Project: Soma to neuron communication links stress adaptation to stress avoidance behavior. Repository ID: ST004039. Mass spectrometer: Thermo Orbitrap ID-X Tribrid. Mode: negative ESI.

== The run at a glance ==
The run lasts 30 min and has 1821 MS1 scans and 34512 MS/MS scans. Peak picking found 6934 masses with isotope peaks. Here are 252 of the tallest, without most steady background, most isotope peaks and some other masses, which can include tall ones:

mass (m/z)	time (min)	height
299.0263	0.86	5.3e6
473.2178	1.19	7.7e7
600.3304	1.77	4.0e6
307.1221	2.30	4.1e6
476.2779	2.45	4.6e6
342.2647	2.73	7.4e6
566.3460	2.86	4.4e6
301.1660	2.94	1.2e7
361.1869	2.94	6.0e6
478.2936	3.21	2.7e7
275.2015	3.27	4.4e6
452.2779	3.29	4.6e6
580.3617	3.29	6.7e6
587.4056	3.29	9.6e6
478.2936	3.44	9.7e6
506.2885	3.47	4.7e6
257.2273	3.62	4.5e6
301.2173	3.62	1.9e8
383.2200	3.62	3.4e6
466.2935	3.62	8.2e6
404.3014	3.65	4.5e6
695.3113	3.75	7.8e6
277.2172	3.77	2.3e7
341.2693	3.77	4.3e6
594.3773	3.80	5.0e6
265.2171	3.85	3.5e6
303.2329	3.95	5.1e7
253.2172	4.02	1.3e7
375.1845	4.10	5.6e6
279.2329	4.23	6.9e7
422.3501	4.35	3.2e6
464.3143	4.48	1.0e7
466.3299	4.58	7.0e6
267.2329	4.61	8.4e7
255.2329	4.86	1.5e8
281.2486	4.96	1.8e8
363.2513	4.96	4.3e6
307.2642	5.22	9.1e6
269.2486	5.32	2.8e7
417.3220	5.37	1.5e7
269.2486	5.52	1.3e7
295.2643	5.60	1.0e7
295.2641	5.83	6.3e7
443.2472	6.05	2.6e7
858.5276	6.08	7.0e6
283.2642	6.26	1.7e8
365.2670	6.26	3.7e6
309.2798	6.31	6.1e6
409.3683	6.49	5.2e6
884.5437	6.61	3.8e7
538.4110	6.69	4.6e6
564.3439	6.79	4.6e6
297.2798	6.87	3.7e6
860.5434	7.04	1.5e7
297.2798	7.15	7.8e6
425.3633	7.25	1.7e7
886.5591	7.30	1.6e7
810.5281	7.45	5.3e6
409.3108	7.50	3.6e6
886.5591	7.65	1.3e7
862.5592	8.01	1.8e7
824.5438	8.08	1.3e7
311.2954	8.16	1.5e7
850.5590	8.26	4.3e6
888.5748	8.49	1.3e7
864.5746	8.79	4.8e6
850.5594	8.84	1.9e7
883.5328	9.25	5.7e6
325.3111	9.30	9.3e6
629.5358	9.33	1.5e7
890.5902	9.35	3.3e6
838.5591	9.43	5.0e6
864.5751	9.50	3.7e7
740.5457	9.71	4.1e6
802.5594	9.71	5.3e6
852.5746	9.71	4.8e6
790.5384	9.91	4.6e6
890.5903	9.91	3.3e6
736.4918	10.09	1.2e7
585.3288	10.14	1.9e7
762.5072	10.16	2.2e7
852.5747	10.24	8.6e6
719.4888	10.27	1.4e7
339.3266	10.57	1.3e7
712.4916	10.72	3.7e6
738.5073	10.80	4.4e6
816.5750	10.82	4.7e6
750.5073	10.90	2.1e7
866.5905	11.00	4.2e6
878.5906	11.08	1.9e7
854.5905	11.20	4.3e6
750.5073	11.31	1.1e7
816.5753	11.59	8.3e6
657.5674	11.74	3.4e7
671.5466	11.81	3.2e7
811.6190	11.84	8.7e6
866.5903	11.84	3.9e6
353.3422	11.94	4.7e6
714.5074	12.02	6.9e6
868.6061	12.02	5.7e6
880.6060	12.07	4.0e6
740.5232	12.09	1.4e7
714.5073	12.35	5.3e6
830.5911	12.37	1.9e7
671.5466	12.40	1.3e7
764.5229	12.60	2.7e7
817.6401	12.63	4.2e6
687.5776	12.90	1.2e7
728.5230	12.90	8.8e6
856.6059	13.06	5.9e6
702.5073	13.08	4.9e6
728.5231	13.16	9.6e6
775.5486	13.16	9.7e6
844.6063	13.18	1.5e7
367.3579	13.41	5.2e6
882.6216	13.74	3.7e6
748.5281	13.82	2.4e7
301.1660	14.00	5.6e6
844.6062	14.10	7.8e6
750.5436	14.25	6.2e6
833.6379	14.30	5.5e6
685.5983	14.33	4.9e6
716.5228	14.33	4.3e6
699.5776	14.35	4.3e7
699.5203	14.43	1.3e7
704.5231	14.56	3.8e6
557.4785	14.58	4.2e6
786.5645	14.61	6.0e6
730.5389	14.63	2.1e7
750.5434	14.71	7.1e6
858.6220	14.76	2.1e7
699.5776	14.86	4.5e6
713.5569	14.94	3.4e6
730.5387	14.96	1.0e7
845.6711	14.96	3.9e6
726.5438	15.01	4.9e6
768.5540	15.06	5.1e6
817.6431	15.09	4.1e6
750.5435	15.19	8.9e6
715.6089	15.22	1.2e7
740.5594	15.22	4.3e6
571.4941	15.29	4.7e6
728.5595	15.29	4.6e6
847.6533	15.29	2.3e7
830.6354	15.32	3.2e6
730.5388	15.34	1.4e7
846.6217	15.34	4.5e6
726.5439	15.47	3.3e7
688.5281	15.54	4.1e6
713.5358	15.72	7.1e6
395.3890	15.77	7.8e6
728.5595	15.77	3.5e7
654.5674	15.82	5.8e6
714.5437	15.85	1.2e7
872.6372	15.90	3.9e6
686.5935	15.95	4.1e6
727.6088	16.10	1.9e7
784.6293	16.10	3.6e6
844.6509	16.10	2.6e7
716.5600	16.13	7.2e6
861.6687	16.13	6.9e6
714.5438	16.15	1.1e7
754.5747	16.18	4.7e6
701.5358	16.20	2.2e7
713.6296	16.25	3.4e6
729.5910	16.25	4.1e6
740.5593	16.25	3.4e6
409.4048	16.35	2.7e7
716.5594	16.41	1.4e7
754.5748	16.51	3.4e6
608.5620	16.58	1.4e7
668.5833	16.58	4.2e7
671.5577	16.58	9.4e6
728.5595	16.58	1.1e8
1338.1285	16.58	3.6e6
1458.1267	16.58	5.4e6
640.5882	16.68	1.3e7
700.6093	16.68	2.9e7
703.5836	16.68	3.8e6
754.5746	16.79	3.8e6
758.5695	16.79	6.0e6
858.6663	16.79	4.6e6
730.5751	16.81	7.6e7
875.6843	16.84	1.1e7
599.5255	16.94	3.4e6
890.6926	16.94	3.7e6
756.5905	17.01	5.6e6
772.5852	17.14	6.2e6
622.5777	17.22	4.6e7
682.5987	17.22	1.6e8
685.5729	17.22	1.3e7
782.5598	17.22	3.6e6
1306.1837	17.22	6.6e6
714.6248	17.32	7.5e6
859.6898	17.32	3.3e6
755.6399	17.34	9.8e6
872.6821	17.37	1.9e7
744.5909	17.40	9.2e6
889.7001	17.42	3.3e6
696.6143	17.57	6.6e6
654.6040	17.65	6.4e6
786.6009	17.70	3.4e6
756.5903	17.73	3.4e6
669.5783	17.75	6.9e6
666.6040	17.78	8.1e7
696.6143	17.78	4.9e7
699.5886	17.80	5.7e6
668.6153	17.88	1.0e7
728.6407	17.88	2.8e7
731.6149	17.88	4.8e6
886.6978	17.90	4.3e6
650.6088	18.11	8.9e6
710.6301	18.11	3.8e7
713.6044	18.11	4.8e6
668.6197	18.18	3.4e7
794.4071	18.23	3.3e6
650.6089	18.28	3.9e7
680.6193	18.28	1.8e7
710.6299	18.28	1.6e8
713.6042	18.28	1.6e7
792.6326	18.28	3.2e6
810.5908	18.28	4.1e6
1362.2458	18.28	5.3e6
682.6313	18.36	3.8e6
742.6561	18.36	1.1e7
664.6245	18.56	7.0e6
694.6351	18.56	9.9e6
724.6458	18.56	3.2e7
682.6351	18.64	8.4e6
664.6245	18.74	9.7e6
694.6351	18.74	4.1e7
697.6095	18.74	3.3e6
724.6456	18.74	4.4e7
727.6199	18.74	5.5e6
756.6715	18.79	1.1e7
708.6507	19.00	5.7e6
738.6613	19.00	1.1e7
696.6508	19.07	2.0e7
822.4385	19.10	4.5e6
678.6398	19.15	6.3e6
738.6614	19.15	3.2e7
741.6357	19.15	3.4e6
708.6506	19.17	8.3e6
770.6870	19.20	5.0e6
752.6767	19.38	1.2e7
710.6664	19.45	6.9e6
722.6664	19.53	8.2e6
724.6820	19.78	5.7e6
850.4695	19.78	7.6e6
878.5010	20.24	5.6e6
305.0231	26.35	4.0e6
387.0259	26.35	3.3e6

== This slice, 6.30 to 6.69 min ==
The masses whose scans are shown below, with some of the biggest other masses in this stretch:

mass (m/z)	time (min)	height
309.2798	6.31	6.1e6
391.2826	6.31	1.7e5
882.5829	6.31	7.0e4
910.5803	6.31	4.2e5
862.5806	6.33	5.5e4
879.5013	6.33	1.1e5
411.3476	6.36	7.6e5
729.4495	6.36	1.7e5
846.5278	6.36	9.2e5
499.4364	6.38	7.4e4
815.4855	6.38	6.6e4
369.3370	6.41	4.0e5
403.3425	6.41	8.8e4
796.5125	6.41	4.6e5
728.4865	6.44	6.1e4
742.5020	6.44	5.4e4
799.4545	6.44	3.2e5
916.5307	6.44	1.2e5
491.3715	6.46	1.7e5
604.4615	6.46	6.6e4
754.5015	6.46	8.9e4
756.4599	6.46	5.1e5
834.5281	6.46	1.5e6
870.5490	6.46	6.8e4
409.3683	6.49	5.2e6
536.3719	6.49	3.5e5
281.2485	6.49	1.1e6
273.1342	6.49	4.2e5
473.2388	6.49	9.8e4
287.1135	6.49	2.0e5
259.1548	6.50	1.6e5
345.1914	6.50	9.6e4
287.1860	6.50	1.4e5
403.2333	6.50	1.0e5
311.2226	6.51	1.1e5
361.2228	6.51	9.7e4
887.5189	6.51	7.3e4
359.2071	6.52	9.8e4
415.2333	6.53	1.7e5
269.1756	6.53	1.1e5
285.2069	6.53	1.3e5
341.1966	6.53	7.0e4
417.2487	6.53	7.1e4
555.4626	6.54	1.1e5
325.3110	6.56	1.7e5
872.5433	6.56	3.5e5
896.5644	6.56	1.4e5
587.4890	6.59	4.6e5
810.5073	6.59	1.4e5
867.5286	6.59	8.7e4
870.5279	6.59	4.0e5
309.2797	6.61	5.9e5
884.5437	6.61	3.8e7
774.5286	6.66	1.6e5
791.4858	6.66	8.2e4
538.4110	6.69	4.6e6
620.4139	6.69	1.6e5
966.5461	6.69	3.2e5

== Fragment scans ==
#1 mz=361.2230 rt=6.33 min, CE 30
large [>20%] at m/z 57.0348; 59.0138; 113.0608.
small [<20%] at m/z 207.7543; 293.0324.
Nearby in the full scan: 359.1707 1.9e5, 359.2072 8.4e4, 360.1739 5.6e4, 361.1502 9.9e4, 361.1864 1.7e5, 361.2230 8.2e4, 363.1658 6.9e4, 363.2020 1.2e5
Ion formula C18H33O7-; adduct and structure open. (p = 0.91)

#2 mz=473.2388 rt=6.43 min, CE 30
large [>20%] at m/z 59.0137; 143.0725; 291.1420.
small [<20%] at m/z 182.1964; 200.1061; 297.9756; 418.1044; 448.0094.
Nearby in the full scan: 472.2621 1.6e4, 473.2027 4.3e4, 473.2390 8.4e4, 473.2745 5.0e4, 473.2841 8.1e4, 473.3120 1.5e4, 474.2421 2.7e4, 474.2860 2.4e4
Ion formula probably C23H37O10-. This ion alone may not settle the call. The spectrum may be mixed.

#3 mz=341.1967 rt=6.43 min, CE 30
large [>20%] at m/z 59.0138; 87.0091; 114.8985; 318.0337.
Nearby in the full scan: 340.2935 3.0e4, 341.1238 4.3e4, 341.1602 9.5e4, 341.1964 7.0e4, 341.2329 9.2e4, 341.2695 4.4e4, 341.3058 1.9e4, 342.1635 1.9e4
Ion formula C18H29O6-; adduct and structure open. (p = 0.94)

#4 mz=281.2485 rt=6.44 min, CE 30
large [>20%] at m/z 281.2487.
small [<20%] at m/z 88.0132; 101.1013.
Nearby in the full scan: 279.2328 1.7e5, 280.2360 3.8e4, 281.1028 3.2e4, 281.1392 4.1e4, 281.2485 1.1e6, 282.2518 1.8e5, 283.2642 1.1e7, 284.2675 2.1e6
Ion formula probably C18H33O2-. This scan alone may not settle the call.

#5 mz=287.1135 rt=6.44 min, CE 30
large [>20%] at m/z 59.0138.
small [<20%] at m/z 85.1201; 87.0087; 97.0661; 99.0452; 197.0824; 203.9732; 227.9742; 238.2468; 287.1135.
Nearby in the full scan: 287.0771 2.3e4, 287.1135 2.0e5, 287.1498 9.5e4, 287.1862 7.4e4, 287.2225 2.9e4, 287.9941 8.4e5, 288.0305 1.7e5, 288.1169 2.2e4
Peaks explained: 197.0824 C10H13O4-, 99.0452 C5H7O2-, 97.0661 C6H9O-, 87.0087 C3H3O3-, 59.0138 C2H3O2-. Ion formula probably C13H19O7-. (p = 0.56) The spectrum may be mixed.

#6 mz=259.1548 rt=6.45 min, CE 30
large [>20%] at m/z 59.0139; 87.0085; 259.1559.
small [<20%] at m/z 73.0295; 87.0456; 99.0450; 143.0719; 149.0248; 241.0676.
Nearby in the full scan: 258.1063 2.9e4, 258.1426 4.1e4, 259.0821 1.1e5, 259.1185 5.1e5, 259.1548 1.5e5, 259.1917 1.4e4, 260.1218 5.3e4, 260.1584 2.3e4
Ion formula C13H23O5-; adduct and structure open. (p = 1.00)

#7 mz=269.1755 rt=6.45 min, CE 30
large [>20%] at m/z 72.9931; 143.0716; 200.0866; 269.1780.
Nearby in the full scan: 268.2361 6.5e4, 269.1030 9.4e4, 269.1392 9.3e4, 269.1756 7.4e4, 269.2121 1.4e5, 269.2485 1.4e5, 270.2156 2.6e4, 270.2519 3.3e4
Fragments: 143.0716 C7H11O3-, 72.9931 C2HO3-. Ion formula C15H25O4-; adduct and structure open. (p = 0.92)

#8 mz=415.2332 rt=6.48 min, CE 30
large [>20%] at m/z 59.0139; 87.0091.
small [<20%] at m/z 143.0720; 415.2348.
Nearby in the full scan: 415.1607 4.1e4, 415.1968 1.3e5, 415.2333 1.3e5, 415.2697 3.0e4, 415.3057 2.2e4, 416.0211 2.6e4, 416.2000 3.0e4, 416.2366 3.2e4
Assigned ions: 143.0720 C7H11O3-, 87.0091 C3H3O3-, 59.0139 C2H3O2-. Ion formula C21H35O8-; adduct and structure open. (p = 0.98)

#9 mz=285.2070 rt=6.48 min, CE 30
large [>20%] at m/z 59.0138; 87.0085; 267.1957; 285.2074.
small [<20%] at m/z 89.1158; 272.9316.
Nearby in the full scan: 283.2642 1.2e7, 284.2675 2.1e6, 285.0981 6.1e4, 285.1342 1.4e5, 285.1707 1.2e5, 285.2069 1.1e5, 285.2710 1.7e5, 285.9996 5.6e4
Fragment formulas: 267.1957 C16H27O3-, 87.0085 C3H3O3-, 59.0138 C2H3O2-. Ion formula C16H29O4-; adduct and structure open. (p = 0.99)

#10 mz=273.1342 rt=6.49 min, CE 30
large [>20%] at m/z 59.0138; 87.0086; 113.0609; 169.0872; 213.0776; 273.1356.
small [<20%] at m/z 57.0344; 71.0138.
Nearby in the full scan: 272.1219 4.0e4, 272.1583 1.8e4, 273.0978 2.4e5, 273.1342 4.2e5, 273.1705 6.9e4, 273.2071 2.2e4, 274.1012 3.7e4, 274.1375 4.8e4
Peaks explained: 213.0776 C10H13O5-, 59.0138 C2H3O2-. Ion formula C13H21O6-; adduct and structure open. (p = 1.00)

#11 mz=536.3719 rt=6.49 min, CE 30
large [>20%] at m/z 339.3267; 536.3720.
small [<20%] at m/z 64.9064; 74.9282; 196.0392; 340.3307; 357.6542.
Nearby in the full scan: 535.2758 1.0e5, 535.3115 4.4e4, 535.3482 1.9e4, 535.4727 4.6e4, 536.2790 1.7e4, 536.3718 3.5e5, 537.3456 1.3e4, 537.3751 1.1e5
Lipid: LPE 22:0 (C27H56NO7P, [M-H]-).

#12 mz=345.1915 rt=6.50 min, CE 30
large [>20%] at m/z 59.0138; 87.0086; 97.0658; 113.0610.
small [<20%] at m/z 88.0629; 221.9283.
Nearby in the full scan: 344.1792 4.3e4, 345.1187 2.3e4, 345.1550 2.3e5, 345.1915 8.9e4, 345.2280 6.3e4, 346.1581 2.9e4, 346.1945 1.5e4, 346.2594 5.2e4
Ion formula C17H29O7-; adduct and structure open. (p = 0.98)

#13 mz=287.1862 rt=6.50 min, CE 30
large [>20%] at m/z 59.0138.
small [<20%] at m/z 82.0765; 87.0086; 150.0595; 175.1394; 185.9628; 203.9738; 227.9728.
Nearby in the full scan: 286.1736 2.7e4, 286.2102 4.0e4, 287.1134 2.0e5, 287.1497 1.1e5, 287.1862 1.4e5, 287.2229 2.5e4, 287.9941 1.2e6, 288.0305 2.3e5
Ion formula C15H27O5-; adduct and structure open. This ion alone may not settle the call. (p = 0.92)

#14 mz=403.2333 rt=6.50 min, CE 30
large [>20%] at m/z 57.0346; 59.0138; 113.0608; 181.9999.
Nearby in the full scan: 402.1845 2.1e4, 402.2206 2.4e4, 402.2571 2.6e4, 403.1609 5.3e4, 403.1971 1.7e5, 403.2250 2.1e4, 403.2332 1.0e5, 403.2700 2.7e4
Ion formula C20H35O8-; adduct and structure open. (p = 0.96)

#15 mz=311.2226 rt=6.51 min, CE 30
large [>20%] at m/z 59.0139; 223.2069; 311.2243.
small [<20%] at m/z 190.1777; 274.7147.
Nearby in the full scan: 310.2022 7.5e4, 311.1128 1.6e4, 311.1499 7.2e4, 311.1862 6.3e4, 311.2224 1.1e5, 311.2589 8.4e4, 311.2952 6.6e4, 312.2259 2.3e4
Ion formula C18H31O4-; adduct and structure open. Possibly formed in the source. (p = 0.92)

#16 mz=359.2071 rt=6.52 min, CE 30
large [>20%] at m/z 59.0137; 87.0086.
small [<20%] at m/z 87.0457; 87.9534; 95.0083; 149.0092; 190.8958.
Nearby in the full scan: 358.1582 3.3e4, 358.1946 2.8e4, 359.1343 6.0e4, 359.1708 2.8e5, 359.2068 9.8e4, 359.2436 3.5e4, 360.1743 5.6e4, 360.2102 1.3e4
Ion formula C18H31O7-; adduct and structure open. (p = 0.98)

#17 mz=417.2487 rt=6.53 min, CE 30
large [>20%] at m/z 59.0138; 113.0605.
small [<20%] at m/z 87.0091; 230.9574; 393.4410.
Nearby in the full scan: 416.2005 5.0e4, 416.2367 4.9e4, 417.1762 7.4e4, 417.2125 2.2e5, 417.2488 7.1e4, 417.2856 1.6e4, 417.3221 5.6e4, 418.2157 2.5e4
Fragment formulas: 113.0605 C6H9O2-, 59.0138 C2H3O2-. Ion formula C21H37O8-; adduct and structure open. (p = 0.95)

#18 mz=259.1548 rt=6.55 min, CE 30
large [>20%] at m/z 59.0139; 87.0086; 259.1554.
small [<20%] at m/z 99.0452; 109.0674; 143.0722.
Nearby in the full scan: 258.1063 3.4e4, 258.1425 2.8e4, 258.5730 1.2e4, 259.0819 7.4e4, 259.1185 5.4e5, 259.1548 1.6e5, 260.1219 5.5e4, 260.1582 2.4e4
Ion formula C13H23O5-; adduct and structure open. (p = 1.00)

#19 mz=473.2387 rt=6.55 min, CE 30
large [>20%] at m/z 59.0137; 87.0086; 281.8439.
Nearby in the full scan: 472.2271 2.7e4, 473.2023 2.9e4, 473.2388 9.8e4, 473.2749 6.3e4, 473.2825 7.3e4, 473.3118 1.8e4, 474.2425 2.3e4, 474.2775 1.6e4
Ion formula probably C23H37O10-. This ion alone may not settle the call. (p = 0.72) The spectrum may be mixed.

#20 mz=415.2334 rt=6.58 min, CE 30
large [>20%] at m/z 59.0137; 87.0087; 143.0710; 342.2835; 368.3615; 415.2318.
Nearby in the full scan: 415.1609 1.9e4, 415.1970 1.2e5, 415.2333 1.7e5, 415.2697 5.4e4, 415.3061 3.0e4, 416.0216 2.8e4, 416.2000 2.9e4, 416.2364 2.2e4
Assigned product ions: 143.0710 C7H11O3-, 87.0087 C3H3O3-, 59.0137 C2H3O2-. Ion formula probably C21H35O8-. (p = 0.90) The spectrum may be mixed.

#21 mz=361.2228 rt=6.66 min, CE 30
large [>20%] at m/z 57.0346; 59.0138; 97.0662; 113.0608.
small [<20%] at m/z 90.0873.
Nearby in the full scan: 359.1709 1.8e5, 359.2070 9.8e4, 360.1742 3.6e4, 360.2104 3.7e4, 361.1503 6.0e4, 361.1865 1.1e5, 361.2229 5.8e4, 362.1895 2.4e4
Ion formula C18H33O7-; adduct and structure open. (p = 0.96)

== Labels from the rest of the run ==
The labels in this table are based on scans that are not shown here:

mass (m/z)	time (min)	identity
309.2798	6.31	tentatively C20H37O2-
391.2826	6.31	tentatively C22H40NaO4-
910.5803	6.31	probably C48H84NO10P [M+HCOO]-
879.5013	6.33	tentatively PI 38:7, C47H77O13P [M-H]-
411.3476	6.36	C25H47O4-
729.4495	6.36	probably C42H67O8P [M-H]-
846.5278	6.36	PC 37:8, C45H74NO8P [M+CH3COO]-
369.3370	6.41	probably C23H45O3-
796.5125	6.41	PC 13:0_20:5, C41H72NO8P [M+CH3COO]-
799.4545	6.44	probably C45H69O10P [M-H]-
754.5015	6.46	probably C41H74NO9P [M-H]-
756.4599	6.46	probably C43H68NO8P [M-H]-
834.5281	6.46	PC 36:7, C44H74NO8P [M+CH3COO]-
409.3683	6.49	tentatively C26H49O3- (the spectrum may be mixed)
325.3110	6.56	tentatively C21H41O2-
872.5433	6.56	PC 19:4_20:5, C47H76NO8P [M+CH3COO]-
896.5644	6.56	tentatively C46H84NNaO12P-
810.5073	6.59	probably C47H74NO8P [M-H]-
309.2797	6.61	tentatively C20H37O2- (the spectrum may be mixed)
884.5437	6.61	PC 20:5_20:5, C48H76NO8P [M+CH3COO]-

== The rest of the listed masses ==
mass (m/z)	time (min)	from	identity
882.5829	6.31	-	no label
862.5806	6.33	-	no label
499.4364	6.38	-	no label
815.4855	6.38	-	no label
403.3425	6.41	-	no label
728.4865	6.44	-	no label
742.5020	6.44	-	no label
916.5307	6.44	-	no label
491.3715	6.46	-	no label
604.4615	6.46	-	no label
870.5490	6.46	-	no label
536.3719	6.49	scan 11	LPE 22:0, C27H56NO7P [M-H]-
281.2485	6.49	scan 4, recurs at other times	tentatively C18H33O2- (perhaps background, or a peak's tail)
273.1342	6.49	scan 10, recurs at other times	C13H21O6- (perhaps background, or a peak's tail)
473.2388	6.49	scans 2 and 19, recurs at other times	tentatively C23H37O10- (the spectrum may be mixed) (perhaps background, or a peak's tail)
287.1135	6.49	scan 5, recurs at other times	tentatively C13H19O7- (the spectrum may be mixed) (perhaps background, or a peak's tail)
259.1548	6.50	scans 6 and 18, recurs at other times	C13H23O5- (perhaps background, or a peak's tail)
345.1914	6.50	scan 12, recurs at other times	C17H29O7- (perhaps background, or a peak's tail)
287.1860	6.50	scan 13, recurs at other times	probably C15H27O5- (perhaps background, or a peak's tail)
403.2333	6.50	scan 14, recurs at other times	C20H35O8- (perhaps background, or a peak's tail)
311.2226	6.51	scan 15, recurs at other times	C18H31O4- (perhaps background, or a peak's tail)
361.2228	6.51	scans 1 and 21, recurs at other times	C18H33O7- (perhaps background, or a peak's tail)
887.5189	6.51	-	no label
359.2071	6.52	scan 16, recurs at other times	C18H31O7- (perhaps background, or a peak's tail)
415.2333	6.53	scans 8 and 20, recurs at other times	C21H35O8- (perhaps background, or a peak's tail)
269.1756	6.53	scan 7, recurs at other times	C15H25O4- (perhaps background, or a peak's tail)
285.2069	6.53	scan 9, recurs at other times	C16H29O4- (perhaps background, or a peak's tail)
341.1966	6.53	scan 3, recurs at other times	C18H29O6- (perhaps background, or a peak's tail)
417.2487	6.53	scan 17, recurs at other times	C21H37O8- (perhaps background, or a peak's tail)
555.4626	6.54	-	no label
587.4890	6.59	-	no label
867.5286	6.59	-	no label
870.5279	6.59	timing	probably [M+HCOO]- of the molecule that gives 884.5437 (PC 20:5_20:5)
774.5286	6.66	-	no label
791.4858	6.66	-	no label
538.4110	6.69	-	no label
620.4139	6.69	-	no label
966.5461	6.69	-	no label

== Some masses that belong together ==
- At 6.61 min, 2 masses probably come from one molecule, PC 20:5_20:5 (C48H76NO8P): 884.5437 [M+CH3COO]- and 870.5279 [M+HCOO]-.